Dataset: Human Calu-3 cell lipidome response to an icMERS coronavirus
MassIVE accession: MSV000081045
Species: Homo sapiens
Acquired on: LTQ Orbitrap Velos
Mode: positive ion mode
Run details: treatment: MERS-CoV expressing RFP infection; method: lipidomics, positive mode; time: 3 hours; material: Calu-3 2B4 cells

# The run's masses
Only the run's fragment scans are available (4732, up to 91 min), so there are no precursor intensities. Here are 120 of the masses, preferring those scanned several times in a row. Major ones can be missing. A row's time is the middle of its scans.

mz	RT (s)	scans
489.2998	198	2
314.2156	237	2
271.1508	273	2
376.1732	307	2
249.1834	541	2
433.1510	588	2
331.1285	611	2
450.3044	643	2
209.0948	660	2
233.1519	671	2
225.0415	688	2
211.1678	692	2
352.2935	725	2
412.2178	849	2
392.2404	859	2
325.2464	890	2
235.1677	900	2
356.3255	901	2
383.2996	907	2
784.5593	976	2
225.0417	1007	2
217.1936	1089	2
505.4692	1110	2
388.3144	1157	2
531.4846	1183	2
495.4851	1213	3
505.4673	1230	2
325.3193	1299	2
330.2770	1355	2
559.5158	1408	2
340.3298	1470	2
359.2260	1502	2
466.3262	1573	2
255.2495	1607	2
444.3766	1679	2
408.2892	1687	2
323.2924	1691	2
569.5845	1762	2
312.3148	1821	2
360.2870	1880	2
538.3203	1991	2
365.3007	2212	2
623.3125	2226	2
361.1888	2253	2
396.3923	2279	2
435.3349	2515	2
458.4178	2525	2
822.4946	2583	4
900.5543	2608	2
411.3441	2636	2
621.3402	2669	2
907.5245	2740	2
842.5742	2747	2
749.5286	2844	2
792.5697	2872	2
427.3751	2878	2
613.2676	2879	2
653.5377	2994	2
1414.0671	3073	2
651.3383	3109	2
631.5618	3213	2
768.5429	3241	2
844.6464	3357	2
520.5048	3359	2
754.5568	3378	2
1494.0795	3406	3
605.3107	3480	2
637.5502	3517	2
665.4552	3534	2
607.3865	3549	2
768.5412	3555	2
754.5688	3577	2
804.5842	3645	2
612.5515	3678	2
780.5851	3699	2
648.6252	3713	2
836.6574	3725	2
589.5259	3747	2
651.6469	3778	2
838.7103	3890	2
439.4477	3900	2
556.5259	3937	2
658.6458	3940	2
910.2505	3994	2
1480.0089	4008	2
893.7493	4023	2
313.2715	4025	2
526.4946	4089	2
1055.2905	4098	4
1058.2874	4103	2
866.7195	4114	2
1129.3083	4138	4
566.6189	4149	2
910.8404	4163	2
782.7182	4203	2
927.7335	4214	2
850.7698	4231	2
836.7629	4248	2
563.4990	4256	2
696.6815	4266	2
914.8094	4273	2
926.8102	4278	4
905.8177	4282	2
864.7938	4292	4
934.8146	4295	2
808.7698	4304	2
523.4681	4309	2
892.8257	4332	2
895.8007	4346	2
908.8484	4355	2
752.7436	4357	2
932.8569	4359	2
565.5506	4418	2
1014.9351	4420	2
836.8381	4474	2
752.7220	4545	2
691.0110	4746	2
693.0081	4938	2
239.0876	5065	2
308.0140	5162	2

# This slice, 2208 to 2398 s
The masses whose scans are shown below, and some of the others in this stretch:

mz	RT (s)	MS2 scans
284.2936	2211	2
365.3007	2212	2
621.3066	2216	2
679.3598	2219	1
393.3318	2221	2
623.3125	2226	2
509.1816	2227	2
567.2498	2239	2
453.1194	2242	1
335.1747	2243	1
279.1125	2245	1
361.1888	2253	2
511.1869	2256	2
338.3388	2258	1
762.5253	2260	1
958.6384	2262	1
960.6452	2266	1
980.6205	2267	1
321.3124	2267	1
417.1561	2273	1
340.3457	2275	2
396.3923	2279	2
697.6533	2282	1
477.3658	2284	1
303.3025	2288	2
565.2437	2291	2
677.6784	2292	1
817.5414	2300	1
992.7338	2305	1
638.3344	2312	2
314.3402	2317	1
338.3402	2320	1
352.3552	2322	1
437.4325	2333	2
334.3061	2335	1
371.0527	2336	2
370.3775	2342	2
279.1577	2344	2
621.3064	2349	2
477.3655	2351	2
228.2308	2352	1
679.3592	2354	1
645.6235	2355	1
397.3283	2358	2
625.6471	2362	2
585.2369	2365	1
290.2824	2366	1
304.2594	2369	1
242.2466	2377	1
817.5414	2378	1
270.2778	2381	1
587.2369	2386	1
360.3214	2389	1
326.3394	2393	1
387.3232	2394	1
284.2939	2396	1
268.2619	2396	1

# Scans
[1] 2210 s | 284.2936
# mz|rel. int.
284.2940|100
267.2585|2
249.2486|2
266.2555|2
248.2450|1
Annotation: Tentative composition C18H38NO+.

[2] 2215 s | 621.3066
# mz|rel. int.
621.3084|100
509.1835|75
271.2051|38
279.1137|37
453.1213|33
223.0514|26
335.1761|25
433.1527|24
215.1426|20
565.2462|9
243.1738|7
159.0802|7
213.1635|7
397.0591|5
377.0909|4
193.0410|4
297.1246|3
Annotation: Likely formula C33H50O7P2 ([M+H]+, ion C33H51O7P2+). Confidence 0.96.
Assigned peaks:
- 159.0802 C11H11O+
- 213.1635 C16H21+
- 215.1426 C15H19O+
- 223.0514 C11H12O3P+
- 243.1738 C17H23O+
- 271.2051 C19H27O+
- 279.1137 C15H20O3P+
- 297.1246 C15H22O4P+
- 335.1761 C19H28O3P+
- 377.0909 C15H23O7P2+
- 397.0591 C17H19O7P2+
- 433.1527 C19H31O7P2+
- 453.1213 C21H27O7P2+
- 509.1835 C25H35O7P2+
- 565.2462 C29H43O7P2+ loss of C4H8
- 621.3084 C33H51O7P2+ (precursor)

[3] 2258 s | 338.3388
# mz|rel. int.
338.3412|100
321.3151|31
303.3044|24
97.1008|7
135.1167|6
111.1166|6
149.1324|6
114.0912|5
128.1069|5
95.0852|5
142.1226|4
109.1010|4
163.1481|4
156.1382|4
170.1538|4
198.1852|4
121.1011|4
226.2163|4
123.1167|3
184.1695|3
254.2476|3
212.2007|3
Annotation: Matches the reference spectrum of FA 22:1 amide: C22H43NO, ion [M+H]+. Compound class: fatty acid amide.
Assigned peaks:
- 97.1008 C7H13+
- 109.1010 C8H13+
- 111.1166 C8H15+
- 114.0912 C6H12NO+
- 121.1011 C9H13+
- 123.1167 C9H15+
- 128.1069 C7H14NO+
- 135.1167 C10H15+
- 142.1226 C8H16NO+
- 149.1324 C11H17+
- 156.1382 C9H18NO+
- 163.1481 C12H19+
- 170.1538 C10H20NO+
- 184.1695 C11H22NO+
- 198.1852 C12H24NO+
- 212.2007 C13H26NO+
- 226.2163 C14H28NO+
- 254.2476 C16H32NO+ loss of C6H12
- 303.3044 C22H39+ loss of H2O + NH3
- 321.3151 C22H41O+ loss of NH3
- 338.3412 C22H44NO+ (precursor)

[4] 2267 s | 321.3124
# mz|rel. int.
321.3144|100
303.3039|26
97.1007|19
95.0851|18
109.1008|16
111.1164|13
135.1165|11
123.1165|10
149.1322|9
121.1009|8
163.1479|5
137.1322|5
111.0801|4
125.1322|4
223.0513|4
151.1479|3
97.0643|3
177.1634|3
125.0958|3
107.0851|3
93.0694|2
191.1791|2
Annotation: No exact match. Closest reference: Lactobacillic acid, CCCCCCC1CC1CCCCCCCCCC(=O)O ([M+H-H2O]+ 279.2682), shifted by +42.0470 (+C3H6). Ion formula C22H41O+.
Assigned peaks:
- 93.0694 C7H9+
- 95.0851 C7H11+
- 97.0643 C6H9O+
- 97.1007 C7H13+
- 107.0851 C8H11+
- 109.1008 C8H13+
- 111.0801 C7H11O+
- 111.1164 C8H15+
- 121.1009 C9H13+
- 123.1165 C9H15+
- 125.0958 C8H13O+
- 125.1322 C9H17+
- 135.1165 C10H15+
- 137.1322 C10H17+
- 149.1322 C11H17+
- 151.1479 C11H19+
- 163.1479 C12H19+
- 177.1634 C13H21+
- 191.1791 C14H23+
- 303.3039 C22H39+ loss of H2O
- 321.3144 C22H41O+ (precursor)

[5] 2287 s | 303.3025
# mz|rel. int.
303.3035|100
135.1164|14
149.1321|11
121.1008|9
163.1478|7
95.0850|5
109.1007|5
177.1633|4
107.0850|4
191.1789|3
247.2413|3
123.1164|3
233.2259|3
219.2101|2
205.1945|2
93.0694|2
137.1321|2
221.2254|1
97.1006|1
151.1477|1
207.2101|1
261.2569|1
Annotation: Composition C22H39+; not identified further. Confidence 1.00.
Assigned peaks:
- 93.0694 C7H9+
- 95.0850 C7H11+
- 97.1006 C7H13+
- 107.0850 C8H11+
- 109.1007 C8H13+
- 121.1008 C9H13+
- 123.1164 C9H15+
- 135.1164 C10H15+
- 137.1321 C10H17+
- 149.1321 C11H17+
- 151.1477 C11H19+
- 163.1478 C12H19+
- 177.1633 C13H21+
- 191.1789 C14H23+
- 205.1945 C15H25+ loss of C7H14
- 207.2101 C15H27+ loss of C7H12
- 219.2101 C16H27+ loss of C6H12
- 221.2254 C16H29+ loss of C6H10
- 233.2259 C17H29+ loss of C5H10
- 247.2413 C18H31+ loss of C4H8
- 261.2569 C19H33+ loss of C3H6
- 303.3035 C22H39+ (precursor)

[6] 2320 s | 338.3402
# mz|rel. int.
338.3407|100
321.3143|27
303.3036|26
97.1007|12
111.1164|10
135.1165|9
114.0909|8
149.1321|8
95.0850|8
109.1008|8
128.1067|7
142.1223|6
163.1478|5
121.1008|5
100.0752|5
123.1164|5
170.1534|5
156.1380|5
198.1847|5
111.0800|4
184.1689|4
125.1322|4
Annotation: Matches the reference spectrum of FA 22:1 amide: C22H43NO, ion [M+H]+. Class: fatty acid amide.
Assigned peaks:
- 97.1007 C7H13+
- 109.1008 C8H13+
- 111.1164 C8H15+
- 114.0909 C6H12NO+
- 121.1008 C9H13+
- 123.1164 C9H15+
- 125.1322 C9H17+
- 128.1067 C7H14NO+
- 135.1165 C10H15+
- 142.1223 C8H16NO+
- 149.1321 C11H17+
- 156.1380 C9H18NO+
- 163.1478 C12H19+
- 170.1534 C10H20NO+
- 184.1689 C11H22NO+
- 198.1847 C12H24NO+
- 303.3036 C22H39+ loss of H2O + NH3
- 321.3143 C22H41O+ loss of NH3
- 338.3407 C22H44NO+ (precursor)

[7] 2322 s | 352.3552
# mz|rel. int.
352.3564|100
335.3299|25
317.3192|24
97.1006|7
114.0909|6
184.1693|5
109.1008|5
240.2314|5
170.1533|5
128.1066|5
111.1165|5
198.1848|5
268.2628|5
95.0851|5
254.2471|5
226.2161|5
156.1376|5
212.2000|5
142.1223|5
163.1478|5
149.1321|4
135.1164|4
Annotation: Likely formula C23H45NO ([M+H]+, ion C23H46NO+). Confidence 0.97. Likely class: Fatty Acyls.
Assigned peaks:
- 95.0851 C7H11+
- 97.1006 C7H13+
- 109.1008 C8H13+
- 111.1165 C8H15+
- 114.0909 C6H12NO+
- 128.1066 C7H14NO+
- 135.1164 C10H15+
- 142.1223 C8H16NO+
- 149.1321 C11H17+
- 156.1376 C9H18NO+
- 163.1478 C12H19+
- 170.1533 C10H20NO+
- 184.1693 C11H22NO+
- 198.1848 C12H24NO+
- 212.2000 C13H26NO+
- 226.2161 C14H28NO+
- 240.2314 C15H30NO+
- 254.2471 C16H32NO+ loss of C7H14
- 268.2628 C17H34NO+ loss of C6H12
- 317.3192 C23H41+ loss of H2O + NH3
- 335.3299 C23H43O+ loss of NH3
- 352.3564 C23H46NO+ (precursor)

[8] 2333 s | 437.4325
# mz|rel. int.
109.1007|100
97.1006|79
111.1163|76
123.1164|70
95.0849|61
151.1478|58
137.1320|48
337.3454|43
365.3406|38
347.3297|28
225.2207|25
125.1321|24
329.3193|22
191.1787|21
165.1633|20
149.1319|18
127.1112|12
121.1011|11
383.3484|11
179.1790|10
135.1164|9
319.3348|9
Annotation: Likely formula C29H56O2 ([M+H]+, ion C29H57O2+). Confidence 0.84.
Assigned peaks:
- 95.0849 C7H11+
- 97.1006 C7H13+
- 109.1007 C8H13+
- 111.1163 C8H15+
- 121.1011 C9H13+
- 123.1164 C9H15+
- 125.1321 C9H17+
- 127.1112 C8H15O+
- 135.1164 C10H15+
- 137.1320 C10H17+
- 149.1319 C11H17+
- 151.1478 C11H19+
- 165.1633 C12H21+
- 179.1790 C13H23+
- 191.1787 C14H23+
- 225.2207 C15H29O+
- 319.3348 C23H43+
- 337.3454 C23H45O+
- 365.3406 C24H45O2+ loss of C5H12

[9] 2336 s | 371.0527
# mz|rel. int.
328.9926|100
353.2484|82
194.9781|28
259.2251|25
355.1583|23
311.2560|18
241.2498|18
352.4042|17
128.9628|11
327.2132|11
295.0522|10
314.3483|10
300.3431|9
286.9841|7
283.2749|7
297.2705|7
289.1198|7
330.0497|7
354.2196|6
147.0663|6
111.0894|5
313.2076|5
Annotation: Likely metal adduct ion. This scan alone may not settle the call. Confidence 0.62.

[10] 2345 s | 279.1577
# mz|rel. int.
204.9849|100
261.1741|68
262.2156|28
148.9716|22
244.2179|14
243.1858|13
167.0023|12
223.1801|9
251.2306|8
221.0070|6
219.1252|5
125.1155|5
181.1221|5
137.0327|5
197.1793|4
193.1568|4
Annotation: Composition C16H23O4+; not identified further. This scan alone may not settle the call. Some main peaks are unassigned, so the spectrum may be mixed.

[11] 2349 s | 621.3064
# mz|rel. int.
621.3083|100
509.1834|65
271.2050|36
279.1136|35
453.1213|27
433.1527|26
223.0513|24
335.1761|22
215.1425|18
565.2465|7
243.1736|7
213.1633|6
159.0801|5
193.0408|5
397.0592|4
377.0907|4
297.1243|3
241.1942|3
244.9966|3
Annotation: Likely formula C33H50O7P2 ([M+H]+, ion C33H51O7P2+). Confidence 0.96. Likely class: Benzene and substituted derivatives.
Assigned peaks:
- 159.0801 C11H11O+
- 213.1633 C16H21+
- 215.1425 C15H19O+
- 223.0513 C11H12O3P+
- 241.1942 C18H25+
- 243.1736 C17H23O+
- 244.9966 C5H11O7P2+
- 271.2050 C19H27O+
- 279.1136 C15H20O3P+
- 297.1243 C15H22O4P+
- 335.1761 C19H28O3P+
- 377.0907 C15H23O7P2+
- 397.0592 C17H19O7P2+
- 433.1527 C19H31O7P2+
- 453.1213 C21H27O7P2+
- 509.1834 C25H35O7P2+
- 565.2465 C29H43O7P2+ loss of C4H8
- 621.3083 C33H51O7P2+ (precursor)

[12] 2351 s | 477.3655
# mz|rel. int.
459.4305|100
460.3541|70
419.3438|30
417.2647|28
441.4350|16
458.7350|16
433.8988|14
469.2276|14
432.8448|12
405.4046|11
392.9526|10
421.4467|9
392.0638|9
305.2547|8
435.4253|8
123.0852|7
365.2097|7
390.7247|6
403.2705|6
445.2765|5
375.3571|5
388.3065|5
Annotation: Composition C28H49N2O4+; not identified further. This scan alone may not settle the call.

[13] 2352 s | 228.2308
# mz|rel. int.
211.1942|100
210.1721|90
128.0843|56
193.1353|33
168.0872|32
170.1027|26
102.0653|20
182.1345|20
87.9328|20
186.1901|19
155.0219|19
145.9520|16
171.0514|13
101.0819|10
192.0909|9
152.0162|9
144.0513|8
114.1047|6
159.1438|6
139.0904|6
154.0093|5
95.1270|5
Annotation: Tentative composition C14H30NO+. This scan alone may not settle the call. Some main peaks are unassigned, so the spectrum may be mixed.

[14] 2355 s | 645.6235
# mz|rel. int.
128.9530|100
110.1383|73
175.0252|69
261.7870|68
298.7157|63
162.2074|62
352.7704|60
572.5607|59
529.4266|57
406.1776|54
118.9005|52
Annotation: Composition C40H82N2NaO2+; not identified further. Another ion of the same compound would help confirm this.

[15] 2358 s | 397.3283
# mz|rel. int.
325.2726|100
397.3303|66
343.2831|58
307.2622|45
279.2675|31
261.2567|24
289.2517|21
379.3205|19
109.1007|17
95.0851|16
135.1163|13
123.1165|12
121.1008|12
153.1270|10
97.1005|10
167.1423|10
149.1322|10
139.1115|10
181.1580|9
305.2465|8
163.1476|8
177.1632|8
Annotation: Composition C24H45O4+; not identified further. Confidence 0.95.
Chance of each structure for C24H44O4 [M+H]+:
- 1,6-dioxacyclohexacosane-7,26-dione, O=C1CCCCCCCCCCCCCCCCCCC(=O)OCCCCO1: 0.11
- other: 0.89
Assigned peaks:
- 95.0851 C7H11+
- 97.1005 C7H13+
- 109.1007 C8H13+
- 121.1008 C9H13+
- 123.1165 C9H15+
- 135.1163 C10H15+
- 139.1115 C9H15O+
- 149.1322 C11H17+
- 153.1270 C10H17O+
- 163.1476 C12H19+
- 167.1423 C11H19O+
- 177.1632 C13H21+
- 181.1580 C12H21O+
- 261.2567 C19H33+
- 279.2675 C19H35O+
- 307.2622 C20H35O2+ loss of C4H10O2
- 325.2726 C20H37O3+ loss of C4H8O
- 343.2831 C20H39O4+ loss of C4H6
- 379.3205 C24H43O3+ loss of H2O
- 397.3303 C24H45O4+ (precursor)

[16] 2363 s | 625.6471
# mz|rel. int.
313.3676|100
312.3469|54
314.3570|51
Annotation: Tentative composition C40H83N2O2+. What was isolated is the M+2 isotope of that ion.

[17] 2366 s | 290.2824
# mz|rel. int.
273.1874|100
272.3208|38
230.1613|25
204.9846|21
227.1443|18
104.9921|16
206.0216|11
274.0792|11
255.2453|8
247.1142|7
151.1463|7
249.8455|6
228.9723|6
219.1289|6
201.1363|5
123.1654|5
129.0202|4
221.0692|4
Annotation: Tentative composition C20H36N+. This scan alone may not settle the call.

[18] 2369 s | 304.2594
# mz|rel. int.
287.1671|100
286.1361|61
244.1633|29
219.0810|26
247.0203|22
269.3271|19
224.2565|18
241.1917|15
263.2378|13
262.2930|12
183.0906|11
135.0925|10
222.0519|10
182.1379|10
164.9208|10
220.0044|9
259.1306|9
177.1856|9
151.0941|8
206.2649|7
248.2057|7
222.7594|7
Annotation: Composition C18H35NNaO+; not identified further. Another ion of the same compound would help confirm this. Some main peaks are unassigned, so the spectrum may be mixed.

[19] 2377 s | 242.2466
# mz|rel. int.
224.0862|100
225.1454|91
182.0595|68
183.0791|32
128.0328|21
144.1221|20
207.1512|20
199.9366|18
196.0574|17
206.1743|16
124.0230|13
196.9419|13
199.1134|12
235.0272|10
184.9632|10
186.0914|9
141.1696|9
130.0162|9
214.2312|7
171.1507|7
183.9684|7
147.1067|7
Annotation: Tentative composition C15H32NO+. This scan alone may not settle the call. Some main peaks are unassigned, so the spectrum may be mixed.

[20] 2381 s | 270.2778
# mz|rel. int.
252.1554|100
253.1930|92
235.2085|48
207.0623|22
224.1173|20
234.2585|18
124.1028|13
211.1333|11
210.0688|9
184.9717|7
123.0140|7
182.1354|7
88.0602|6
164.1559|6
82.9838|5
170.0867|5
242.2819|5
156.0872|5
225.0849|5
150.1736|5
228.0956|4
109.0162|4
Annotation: Tentative composition C17H36NO+. This scan alone may not settle the call. Some main peaks are unassigned, so the spectrum may be mixed.

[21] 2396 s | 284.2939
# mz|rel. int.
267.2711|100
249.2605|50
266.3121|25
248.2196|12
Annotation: Tentative composition C18H38NO+. This scan alone may not settle the call.

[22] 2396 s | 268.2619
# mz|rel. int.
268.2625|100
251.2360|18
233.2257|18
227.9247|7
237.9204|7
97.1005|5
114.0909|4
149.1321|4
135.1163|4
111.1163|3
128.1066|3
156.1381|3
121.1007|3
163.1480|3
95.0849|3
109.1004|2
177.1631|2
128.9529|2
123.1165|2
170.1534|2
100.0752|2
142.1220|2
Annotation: Tentatively the lipid FA 17:1 amide (C17H33NO, [M+H]+). Confidence 0.57.
Assigned peaks:
- 95.0849 C7H11+
- 97.1005 C7H13+
- 100.0752 C5H10NO+
- 109.1004 C8H13+
- 111.1163 C8H15+
- 114.0909 C6H12NO+
- 121.1007 C9H13+
- 123.1165 C9H15+
- 128.1066 C7H14NO+
- 135.1163 C10H15+
- 142.1220 C8H16NO+
- 156.1381 C9H18NO+
- 170.1534 C10H20NO+ loss of C7H14
- 233.2257 C17H29+ loss of H2O + NH3
- 251.2360 C17H31O+ loss of NH3
- 268.2625 C17H34NO+ (precursor)

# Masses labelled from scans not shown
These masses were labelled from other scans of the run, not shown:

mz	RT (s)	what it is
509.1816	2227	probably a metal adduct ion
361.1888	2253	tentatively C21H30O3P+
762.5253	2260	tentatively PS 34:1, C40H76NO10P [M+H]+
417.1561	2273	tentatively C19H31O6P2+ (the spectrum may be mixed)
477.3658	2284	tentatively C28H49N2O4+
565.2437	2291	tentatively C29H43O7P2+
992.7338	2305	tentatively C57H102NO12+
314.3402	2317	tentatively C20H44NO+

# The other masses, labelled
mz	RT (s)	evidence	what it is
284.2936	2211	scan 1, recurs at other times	tentatively C18H38NO+ (perhaps background, or a peak's tail)
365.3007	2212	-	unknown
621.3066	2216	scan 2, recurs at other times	probably C33H50O7P2 [M+H]+ (perhaps background, or a peak's tail)
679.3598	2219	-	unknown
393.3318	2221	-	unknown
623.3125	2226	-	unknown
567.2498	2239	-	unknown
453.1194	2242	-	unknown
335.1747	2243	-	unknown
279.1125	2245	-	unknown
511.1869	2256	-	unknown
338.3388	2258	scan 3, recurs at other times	putatively FA 22:1 amide, C22H43NO [M+H]+, usually a lab contaminant (perhaps background, or a peak's tail)
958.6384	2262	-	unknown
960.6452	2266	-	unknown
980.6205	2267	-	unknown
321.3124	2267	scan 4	C22H41O+
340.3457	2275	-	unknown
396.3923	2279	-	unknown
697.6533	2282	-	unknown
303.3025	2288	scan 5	C22H39+
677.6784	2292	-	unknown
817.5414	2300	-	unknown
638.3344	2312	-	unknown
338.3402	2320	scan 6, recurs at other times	putatively FA 22:1 amide, C22H43NO [M+H]+, usually a lab contaminant (perhaps background, or a peak's tail)
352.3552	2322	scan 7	probably C23H45NO [M+H]+
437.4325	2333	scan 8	probably C29H56O2 [M+H]+
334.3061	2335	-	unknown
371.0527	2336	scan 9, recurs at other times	probably a metal adduct ion (perhaps background, or a peak's tail)
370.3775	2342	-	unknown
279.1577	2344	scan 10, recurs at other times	probably C16H23O4+ (the spectrum may be mixed) (perhaps background, or a peak's tail)
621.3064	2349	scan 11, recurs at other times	probably C33H50O7P2 [M+H]+ (perhaps background, or a peak's tail)
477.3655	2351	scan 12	probably C28H49N2O4+
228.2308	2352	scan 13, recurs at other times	tentatively C14H30NO+ (the spectrum may be mixed) (perhaps background, or a peak's tail)
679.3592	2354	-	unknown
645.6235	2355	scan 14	probably C40H82N2NaO2+
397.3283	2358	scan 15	C24H45O4+
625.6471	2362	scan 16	perhaps an isotope peak of C40H83N2O2+
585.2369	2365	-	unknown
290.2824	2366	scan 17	tentatively C20H36N+
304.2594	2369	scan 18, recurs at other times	probably C18H35NNaO+ (the spectrum may be mixed) (perhaps background, or a peak's tail)
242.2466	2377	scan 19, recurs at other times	tentatively C15H32NO+ (the spectrum may be mixed) (perhaps background, or a peak's tail)
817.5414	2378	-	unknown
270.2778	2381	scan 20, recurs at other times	tentatively C17H36NO+ (the spectrum may be mixed) (perhaps background, or a peak's tail)
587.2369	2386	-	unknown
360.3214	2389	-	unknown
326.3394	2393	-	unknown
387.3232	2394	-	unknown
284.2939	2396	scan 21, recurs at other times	tentatively C18H38NO+ (perhaps background, or a peak's tail)
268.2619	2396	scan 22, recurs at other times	tentatively FA 17:1 amide, C17H33NO [M+H]+, usually a lab contaminant (perhaps background, or a peak's tail)